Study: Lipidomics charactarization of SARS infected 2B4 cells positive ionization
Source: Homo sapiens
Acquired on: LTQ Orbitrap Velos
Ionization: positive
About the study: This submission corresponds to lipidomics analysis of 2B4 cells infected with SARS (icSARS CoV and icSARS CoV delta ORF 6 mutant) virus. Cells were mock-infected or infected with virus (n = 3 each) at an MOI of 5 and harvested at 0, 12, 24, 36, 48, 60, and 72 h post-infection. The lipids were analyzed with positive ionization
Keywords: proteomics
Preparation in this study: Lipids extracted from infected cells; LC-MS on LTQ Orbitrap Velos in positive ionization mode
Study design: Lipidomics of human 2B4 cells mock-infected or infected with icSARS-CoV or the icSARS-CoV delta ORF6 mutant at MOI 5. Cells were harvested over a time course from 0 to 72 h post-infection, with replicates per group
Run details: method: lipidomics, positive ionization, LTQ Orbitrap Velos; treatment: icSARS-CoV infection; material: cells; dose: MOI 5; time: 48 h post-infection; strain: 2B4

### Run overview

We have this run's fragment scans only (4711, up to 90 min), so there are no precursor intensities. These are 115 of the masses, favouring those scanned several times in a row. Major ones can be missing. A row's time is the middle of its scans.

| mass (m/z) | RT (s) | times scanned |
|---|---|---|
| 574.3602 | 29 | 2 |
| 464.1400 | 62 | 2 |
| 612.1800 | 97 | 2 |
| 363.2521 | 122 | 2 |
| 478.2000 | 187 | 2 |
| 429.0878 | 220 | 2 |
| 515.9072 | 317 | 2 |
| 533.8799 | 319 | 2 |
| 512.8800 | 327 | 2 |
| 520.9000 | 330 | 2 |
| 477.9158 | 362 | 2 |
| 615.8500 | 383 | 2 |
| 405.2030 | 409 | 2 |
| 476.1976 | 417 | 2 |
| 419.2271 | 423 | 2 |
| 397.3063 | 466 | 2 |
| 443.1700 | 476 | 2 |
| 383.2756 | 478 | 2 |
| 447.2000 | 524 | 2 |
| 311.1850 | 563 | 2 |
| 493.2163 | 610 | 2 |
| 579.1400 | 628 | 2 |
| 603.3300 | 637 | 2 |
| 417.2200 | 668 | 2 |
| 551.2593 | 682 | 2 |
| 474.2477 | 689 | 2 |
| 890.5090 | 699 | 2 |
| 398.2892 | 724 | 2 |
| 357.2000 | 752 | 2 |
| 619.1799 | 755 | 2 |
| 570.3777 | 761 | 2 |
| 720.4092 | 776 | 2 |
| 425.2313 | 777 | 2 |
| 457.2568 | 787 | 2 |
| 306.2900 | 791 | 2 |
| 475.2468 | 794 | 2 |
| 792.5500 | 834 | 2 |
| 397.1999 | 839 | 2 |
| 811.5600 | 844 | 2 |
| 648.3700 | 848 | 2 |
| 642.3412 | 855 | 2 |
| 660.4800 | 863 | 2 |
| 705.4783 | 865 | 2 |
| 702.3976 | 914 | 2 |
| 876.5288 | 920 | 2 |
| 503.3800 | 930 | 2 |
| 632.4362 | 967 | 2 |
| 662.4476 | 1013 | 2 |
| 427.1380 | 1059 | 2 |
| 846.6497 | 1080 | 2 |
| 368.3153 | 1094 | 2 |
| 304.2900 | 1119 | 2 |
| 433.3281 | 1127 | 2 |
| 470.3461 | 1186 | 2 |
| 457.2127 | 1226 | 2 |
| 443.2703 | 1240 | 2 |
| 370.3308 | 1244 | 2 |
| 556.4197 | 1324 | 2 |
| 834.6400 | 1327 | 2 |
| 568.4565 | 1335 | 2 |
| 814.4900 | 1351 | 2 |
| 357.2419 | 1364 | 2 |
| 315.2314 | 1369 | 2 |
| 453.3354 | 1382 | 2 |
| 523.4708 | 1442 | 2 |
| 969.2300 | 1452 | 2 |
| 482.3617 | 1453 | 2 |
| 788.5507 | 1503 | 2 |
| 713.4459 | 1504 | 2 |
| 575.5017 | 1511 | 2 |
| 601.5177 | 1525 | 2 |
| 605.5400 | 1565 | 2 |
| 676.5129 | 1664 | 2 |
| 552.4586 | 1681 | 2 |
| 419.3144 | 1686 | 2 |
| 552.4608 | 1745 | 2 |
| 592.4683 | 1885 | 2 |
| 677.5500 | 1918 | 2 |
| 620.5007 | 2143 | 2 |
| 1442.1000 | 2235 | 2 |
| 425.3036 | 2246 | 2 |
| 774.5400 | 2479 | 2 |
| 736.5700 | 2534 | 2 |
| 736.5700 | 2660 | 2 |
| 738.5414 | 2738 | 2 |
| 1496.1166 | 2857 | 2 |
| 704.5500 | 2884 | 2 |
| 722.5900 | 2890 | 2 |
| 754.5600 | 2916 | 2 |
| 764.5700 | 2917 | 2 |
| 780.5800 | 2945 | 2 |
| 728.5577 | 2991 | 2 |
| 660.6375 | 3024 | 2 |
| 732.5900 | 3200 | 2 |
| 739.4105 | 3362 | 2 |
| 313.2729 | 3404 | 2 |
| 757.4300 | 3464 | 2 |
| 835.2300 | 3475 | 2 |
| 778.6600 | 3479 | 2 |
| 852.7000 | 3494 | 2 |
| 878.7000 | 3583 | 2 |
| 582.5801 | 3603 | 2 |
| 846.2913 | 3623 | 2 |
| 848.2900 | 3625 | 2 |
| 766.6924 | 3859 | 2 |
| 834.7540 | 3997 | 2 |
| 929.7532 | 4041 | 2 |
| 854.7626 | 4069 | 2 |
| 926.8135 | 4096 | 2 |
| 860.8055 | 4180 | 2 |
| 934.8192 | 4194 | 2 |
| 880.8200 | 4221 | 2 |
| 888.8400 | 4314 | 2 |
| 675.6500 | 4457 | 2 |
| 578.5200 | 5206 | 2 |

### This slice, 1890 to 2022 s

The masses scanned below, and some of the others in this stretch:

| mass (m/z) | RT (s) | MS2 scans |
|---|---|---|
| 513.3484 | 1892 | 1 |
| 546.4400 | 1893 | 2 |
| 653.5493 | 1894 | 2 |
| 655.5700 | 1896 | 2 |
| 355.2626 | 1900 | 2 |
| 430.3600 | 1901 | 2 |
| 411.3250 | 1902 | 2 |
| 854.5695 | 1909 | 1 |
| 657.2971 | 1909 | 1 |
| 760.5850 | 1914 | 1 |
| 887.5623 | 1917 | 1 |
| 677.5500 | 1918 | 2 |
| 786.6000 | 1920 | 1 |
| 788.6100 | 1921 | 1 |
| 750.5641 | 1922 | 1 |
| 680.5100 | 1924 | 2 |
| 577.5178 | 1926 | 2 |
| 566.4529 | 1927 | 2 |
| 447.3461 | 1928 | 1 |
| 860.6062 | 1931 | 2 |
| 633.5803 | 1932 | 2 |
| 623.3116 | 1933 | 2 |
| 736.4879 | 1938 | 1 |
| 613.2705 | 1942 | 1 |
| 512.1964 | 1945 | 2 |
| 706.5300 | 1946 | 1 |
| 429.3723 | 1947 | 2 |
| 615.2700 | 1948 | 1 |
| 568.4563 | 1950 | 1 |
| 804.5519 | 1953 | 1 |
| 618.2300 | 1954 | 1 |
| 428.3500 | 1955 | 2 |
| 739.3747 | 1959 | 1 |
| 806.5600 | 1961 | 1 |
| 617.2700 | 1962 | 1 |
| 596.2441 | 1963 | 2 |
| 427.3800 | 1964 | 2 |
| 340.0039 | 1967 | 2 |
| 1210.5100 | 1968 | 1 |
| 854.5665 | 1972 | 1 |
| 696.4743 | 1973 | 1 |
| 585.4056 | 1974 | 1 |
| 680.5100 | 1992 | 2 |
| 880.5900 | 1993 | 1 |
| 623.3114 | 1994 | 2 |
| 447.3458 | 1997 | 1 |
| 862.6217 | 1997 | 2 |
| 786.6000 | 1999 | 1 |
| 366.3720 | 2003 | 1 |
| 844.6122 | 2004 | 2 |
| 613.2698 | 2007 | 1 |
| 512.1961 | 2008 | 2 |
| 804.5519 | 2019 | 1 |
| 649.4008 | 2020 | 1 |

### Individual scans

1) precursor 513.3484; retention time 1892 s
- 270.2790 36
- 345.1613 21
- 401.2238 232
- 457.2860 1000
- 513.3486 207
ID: Neutral losses: C4H8 to 457.2860. Tentative composition C32H50O3P+. Estimated probability 0.72.
Chance of each structure for C32H49O3P [M+H]+: CC(C)COp1oc2c(C(C)(C)C)cc(C(C)(C)C)cc2c2cc(C(C)(C)C)cc(C(C)(C)C)c2o1, p=0.12 | CCCCOp1oc2c(C(C)(C)C)cc(C(C)(C)C)cc2c2cc(C(C)(C)C)cc(C(C)(C)C)c2o1 (in silico), p=0.08 | CC(C)COp1oc2c(CC(C)C)cc(CC(C)C)cc2c2cc(CC(C)C)cc(CC(C)C)c2o1, p=0.04 | not listed, p=0.76

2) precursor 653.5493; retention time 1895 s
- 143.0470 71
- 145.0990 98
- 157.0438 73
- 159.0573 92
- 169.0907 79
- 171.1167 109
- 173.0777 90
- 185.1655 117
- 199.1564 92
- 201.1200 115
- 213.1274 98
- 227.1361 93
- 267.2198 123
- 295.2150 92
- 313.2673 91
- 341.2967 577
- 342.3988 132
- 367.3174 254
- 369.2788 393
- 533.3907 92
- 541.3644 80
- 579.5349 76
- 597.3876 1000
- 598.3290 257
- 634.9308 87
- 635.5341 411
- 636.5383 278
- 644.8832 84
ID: The ion is C43H73O4+. This scan alone may not settle the call. Some main peaks are unassigned, so the spectrum may be mixed.

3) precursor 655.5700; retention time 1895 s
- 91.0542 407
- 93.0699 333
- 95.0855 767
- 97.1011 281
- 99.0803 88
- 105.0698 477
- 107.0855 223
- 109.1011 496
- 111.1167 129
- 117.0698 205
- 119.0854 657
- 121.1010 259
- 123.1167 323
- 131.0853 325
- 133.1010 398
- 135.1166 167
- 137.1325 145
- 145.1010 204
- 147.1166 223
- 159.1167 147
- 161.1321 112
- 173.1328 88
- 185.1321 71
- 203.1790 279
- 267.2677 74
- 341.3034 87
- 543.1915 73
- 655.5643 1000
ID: By mass alone: 119.0854 C9H11+, 109.1011 C8H13+, 105.0698 C8H9+, 95.0855 C7H11+, 91.0542 C7H7+. Often a marker: 91.0542 (benzyl or tropylium); isomers are possible.

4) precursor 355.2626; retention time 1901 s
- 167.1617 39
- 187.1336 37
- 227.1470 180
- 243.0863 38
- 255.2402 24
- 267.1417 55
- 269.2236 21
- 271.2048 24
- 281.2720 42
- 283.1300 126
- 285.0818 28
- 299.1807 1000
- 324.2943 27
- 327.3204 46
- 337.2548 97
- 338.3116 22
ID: Tentative composition C24H35O2+. This scan alone may not settle the call. Some main peaks are unassigned, so the spectrum may be mixed.

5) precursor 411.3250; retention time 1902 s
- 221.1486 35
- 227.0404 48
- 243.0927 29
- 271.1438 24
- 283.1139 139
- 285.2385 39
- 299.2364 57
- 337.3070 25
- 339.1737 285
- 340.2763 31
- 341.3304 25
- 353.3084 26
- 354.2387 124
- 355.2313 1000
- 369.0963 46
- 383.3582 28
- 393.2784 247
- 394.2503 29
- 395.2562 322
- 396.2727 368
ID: Tentative composition C28H43O2+. This scan alone may not settle the call. Some main peaks are unassigned, so the spectrum may be mixed.

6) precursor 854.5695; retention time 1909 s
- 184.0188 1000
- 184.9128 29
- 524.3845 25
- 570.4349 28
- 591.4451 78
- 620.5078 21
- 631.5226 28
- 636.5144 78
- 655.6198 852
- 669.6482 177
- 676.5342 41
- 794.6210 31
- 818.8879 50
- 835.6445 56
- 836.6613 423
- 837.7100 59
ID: Tentative composition C50H81NO8P+. This scan alone may not settle the call. Some main peaks are unassigned, so the spectrum may be mixed.

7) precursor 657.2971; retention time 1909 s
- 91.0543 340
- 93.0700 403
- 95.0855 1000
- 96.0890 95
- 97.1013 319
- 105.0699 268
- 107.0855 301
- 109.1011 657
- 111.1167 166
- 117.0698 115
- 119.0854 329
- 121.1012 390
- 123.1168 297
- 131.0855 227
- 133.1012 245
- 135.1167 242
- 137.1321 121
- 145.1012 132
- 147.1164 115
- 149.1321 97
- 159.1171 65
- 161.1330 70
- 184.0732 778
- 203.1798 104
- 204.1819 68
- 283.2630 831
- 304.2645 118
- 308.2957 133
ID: By mass alone: 121.1012 C9H13+, 109.1011 C8H13+, 95.0855 C7H11+, 93.0700 C7H9+, 91.0543 C7H7+. Often a marker: 91.0543 (benzyl or tropylium); isomers are possible.

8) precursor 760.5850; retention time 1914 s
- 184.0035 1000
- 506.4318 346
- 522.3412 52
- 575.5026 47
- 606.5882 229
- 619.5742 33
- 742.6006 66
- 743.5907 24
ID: Tentative composition C42H83NO8P+.

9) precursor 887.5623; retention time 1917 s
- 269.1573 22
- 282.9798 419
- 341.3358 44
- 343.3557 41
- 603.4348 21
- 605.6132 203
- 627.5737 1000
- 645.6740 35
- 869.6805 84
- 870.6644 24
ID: Tentative composition C47H84O13P+. This scan alone may not settle the call.

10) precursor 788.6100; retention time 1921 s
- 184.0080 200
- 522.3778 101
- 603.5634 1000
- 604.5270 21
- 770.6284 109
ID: Tentative composition C44H87NO8P+. This scan alone may not settle the call. Estimated probability 0.53.

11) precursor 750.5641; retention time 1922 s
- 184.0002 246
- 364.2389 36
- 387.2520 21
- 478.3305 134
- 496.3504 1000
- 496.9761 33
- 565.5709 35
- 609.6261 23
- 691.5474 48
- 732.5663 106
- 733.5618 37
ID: Tentatively the lipid PC 32:0;O (C40H80NO9P, [M+H]+). This scan alone may not settle the call. Estimated probability 0.51.

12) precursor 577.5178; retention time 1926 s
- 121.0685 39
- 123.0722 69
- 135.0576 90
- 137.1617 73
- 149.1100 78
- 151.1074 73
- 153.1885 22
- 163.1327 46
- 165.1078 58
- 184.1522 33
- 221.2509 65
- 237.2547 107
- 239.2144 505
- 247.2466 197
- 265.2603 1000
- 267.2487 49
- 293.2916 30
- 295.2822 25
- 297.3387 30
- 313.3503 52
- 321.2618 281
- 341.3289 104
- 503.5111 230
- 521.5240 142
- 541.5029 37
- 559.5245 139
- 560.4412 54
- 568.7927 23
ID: The ion is C37H69O4+. This scan alone may not settle the call. Some main peaks are unassigned, so the spectrum may be mixed.

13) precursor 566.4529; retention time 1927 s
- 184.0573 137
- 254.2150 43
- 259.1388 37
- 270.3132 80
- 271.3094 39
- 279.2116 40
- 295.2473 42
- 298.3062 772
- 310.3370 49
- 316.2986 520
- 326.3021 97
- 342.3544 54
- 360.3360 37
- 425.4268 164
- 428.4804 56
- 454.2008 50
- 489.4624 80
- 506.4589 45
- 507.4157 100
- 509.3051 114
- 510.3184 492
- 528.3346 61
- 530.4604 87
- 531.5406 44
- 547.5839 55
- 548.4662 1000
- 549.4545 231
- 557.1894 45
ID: Tentative composition C30H65NO6P+. This scan alone may not settle the call.

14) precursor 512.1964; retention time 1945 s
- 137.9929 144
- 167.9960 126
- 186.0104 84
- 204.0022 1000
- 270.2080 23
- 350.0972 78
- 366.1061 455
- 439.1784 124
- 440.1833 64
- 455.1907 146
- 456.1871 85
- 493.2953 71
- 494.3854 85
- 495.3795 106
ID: The ion is C20H34NO14+. This scan alone may not settle the call. Some main peaks are unassigned, so the spectrum may be mixed.

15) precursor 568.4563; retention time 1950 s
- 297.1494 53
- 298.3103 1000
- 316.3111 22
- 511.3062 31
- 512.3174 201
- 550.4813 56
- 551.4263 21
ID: Tentative formulas, best first: C33H62NO6+, score 0.52.

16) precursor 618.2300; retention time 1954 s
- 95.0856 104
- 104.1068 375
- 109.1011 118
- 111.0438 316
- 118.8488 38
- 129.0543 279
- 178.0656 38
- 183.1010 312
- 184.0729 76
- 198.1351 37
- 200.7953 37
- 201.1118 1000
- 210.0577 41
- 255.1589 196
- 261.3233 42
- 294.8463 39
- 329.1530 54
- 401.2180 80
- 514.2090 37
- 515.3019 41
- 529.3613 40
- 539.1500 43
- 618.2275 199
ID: By mass alone: 129.0543 C6H9O3+, 111.0438 C6H7O2+, 109.1011 C8H13+, 104.1068 C5H14NO+, 95.0856 C7H11+. Often a marker: 104.1068 (choline); isomers are possible.

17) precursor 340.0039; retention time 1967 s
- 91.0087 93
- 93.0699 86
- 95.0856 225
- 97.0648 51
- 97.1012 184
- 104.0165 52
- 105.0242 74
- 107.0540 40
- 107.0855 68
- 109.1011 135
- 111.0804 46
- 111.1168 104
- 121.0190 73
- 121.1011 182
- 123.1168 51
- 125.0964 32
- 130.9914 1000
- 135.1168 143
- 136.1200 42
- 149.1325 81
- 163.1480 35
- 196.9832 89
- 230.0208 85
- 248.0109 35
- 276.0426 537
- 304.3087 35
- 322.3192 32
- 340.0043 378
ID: By mass alone: 135.1168 C10H15+, 121.1011 C9H13+, 109.1011 C8H13+, 97.1012 C7H13+, 95.0856 C7H11+.

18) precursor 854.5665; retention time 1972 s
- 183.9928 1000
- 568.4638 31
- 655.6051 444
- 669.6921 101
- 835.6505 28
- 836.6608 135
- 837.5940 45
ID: Tentative composition C50H81NO8P+. This scan alone may not settle the call.

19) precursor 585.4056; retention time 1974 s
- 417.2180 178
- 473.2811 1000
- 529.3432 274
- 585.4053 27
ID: Neutral losses: C4H8 to 529.3432. Tentative composition C36H58O4P+. Estimated probability 0.60.

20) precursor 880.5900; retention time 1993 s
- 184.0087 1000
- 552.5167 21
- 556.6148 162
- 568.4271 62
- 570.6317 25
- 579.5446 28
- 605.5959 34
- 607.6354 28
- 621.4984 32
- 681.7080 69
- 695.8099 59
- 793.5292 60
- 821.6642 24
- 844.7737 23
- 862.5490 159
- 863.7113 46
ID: Tentative composition C45H87NO13P+. Estimated probability 0.56.

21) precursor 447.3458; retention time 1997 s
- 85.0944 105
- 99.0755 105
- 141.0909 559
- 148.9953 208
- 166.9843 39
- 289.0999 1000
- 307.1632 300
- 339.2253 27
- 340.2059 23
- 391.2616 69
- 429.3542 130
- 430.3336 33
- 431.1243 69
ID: Tentative composition C28H47O4+. Some main peaks are unassigned, so the spectrum may be mixed.

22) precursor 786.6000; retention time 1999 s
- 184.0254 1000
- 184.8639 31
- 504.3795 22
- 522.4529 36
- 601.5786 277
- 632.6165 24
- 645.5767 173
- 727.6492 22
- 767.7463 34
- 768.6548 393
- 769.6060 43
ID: Tentative composition C44H85NO8P+.

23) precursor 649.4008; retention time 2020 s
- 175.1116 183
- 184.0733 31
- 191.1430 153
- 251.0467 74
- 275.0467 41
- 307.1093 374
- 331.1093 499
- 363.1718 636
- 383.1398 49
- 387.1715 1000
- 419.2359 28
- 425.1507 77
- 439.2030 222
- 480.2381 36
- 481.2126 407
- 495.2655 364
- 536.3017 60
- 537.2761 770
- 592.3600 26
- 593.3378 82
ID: Tentative formulas, best first: C40H58O5P+, score 0.17.

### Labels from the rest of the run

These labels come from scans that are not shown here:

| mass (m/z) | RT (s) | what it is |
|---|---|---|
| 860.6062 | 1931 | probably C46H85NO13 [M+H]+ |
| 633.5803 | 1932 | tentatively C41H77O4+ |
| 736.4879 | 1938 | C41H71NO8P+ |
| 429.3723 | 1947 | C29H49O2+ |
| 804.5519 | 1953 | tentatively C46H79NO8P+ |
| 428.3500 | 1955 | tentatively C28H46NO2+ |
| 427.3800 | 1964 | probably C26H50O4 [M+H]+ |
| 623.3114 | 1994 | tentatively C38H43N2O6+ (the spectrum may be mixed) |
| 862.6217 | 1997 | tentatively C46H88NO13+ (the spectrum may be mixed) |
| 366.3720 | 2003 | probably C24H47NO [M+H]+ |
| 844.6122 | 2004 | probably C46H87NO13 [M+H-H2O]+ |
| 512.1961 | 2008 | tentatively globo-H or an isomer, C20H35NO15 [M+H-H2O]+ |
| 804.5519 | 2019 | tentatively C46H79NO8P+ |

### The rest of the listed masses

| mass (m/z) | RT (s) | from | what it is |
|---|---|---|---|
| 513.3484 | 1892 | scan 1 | tentatively C32H50O3P+ |
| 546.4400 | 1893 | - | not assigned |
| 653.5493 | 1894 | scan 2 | probably C43H73O4+ (the spectrum may be mixed) |
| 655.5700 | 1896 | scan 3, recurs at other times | not assigned (perhaps background, or a peak's tail) |
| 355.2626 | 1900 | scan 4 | tentatively C24H35O2+ (the spectrum may be mixed) |
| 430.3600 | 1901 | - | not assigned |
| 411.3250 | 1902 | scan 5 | tentatively C28H43O2+ (the spectrum may be mixed) |
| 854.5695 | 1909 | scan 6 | tentatively C50H81NO8P+ (the spectrum may be mixed) |
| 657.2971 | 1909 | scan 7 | not assigned |
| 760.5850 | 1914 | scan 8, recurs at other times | tentatively C42H83NO8P+ (perhaps background, or a peak's tail) |
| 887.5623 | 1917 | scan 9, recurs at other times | tentatively C47H84O13P+ (perhaps background, or a peak's tail) |
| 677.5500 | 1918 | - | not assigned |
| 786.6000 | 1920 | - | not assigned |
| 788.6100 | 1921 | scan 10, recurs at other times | tentatively C44H87NO8P+ (perhaps background, or a peak's tail) |
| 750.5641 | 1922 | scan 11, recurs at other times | tentatively PC 32:0;O, C40H80NO9P [M+H]+ (perhaps background, or a peak's tail) |
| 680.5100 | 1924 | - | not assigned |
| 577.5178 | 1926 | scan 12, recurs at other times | probably C37H69O4+ (the spectrum may be mixed) (perhaps background, or a peak's tail) |
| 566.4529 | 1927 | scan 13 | tentatively C30H65NO6P+ |
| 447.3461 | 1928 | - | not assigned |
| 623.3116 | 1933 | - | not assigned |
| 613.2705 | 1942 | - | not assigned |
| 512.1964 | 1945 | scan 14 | probably C20H34NO14+ (the spectrum may be mixed) |
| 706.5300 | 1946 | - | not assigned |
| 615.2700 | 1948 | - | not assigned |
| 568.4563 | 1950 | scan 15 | not assigned |
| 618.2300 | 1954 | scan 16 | not assigned |
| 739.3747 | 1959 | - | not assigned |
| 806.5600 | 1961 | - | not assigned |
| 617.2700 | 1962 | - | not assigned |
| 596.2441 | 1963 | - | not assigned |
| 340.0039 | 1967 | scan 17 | not assigned |
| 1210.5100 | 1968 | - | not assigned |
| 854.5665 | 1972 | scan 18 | tentatively C50H81NO8P+ |
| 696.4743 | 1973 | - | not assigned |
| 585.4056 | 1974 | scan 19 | tentatively C36H58O4P+ |
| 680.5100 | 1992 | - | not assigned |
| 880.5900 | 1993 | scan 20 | tentatively C45H87NO13P+ |
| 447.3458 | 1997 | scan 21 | tentatively C28H47O4+ (the spectrum may be mixed) |
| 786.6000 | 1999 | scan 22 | tentatively C44H85NO8P+ |
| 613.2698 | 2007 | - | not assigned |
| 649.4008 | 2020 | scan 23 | not assigned |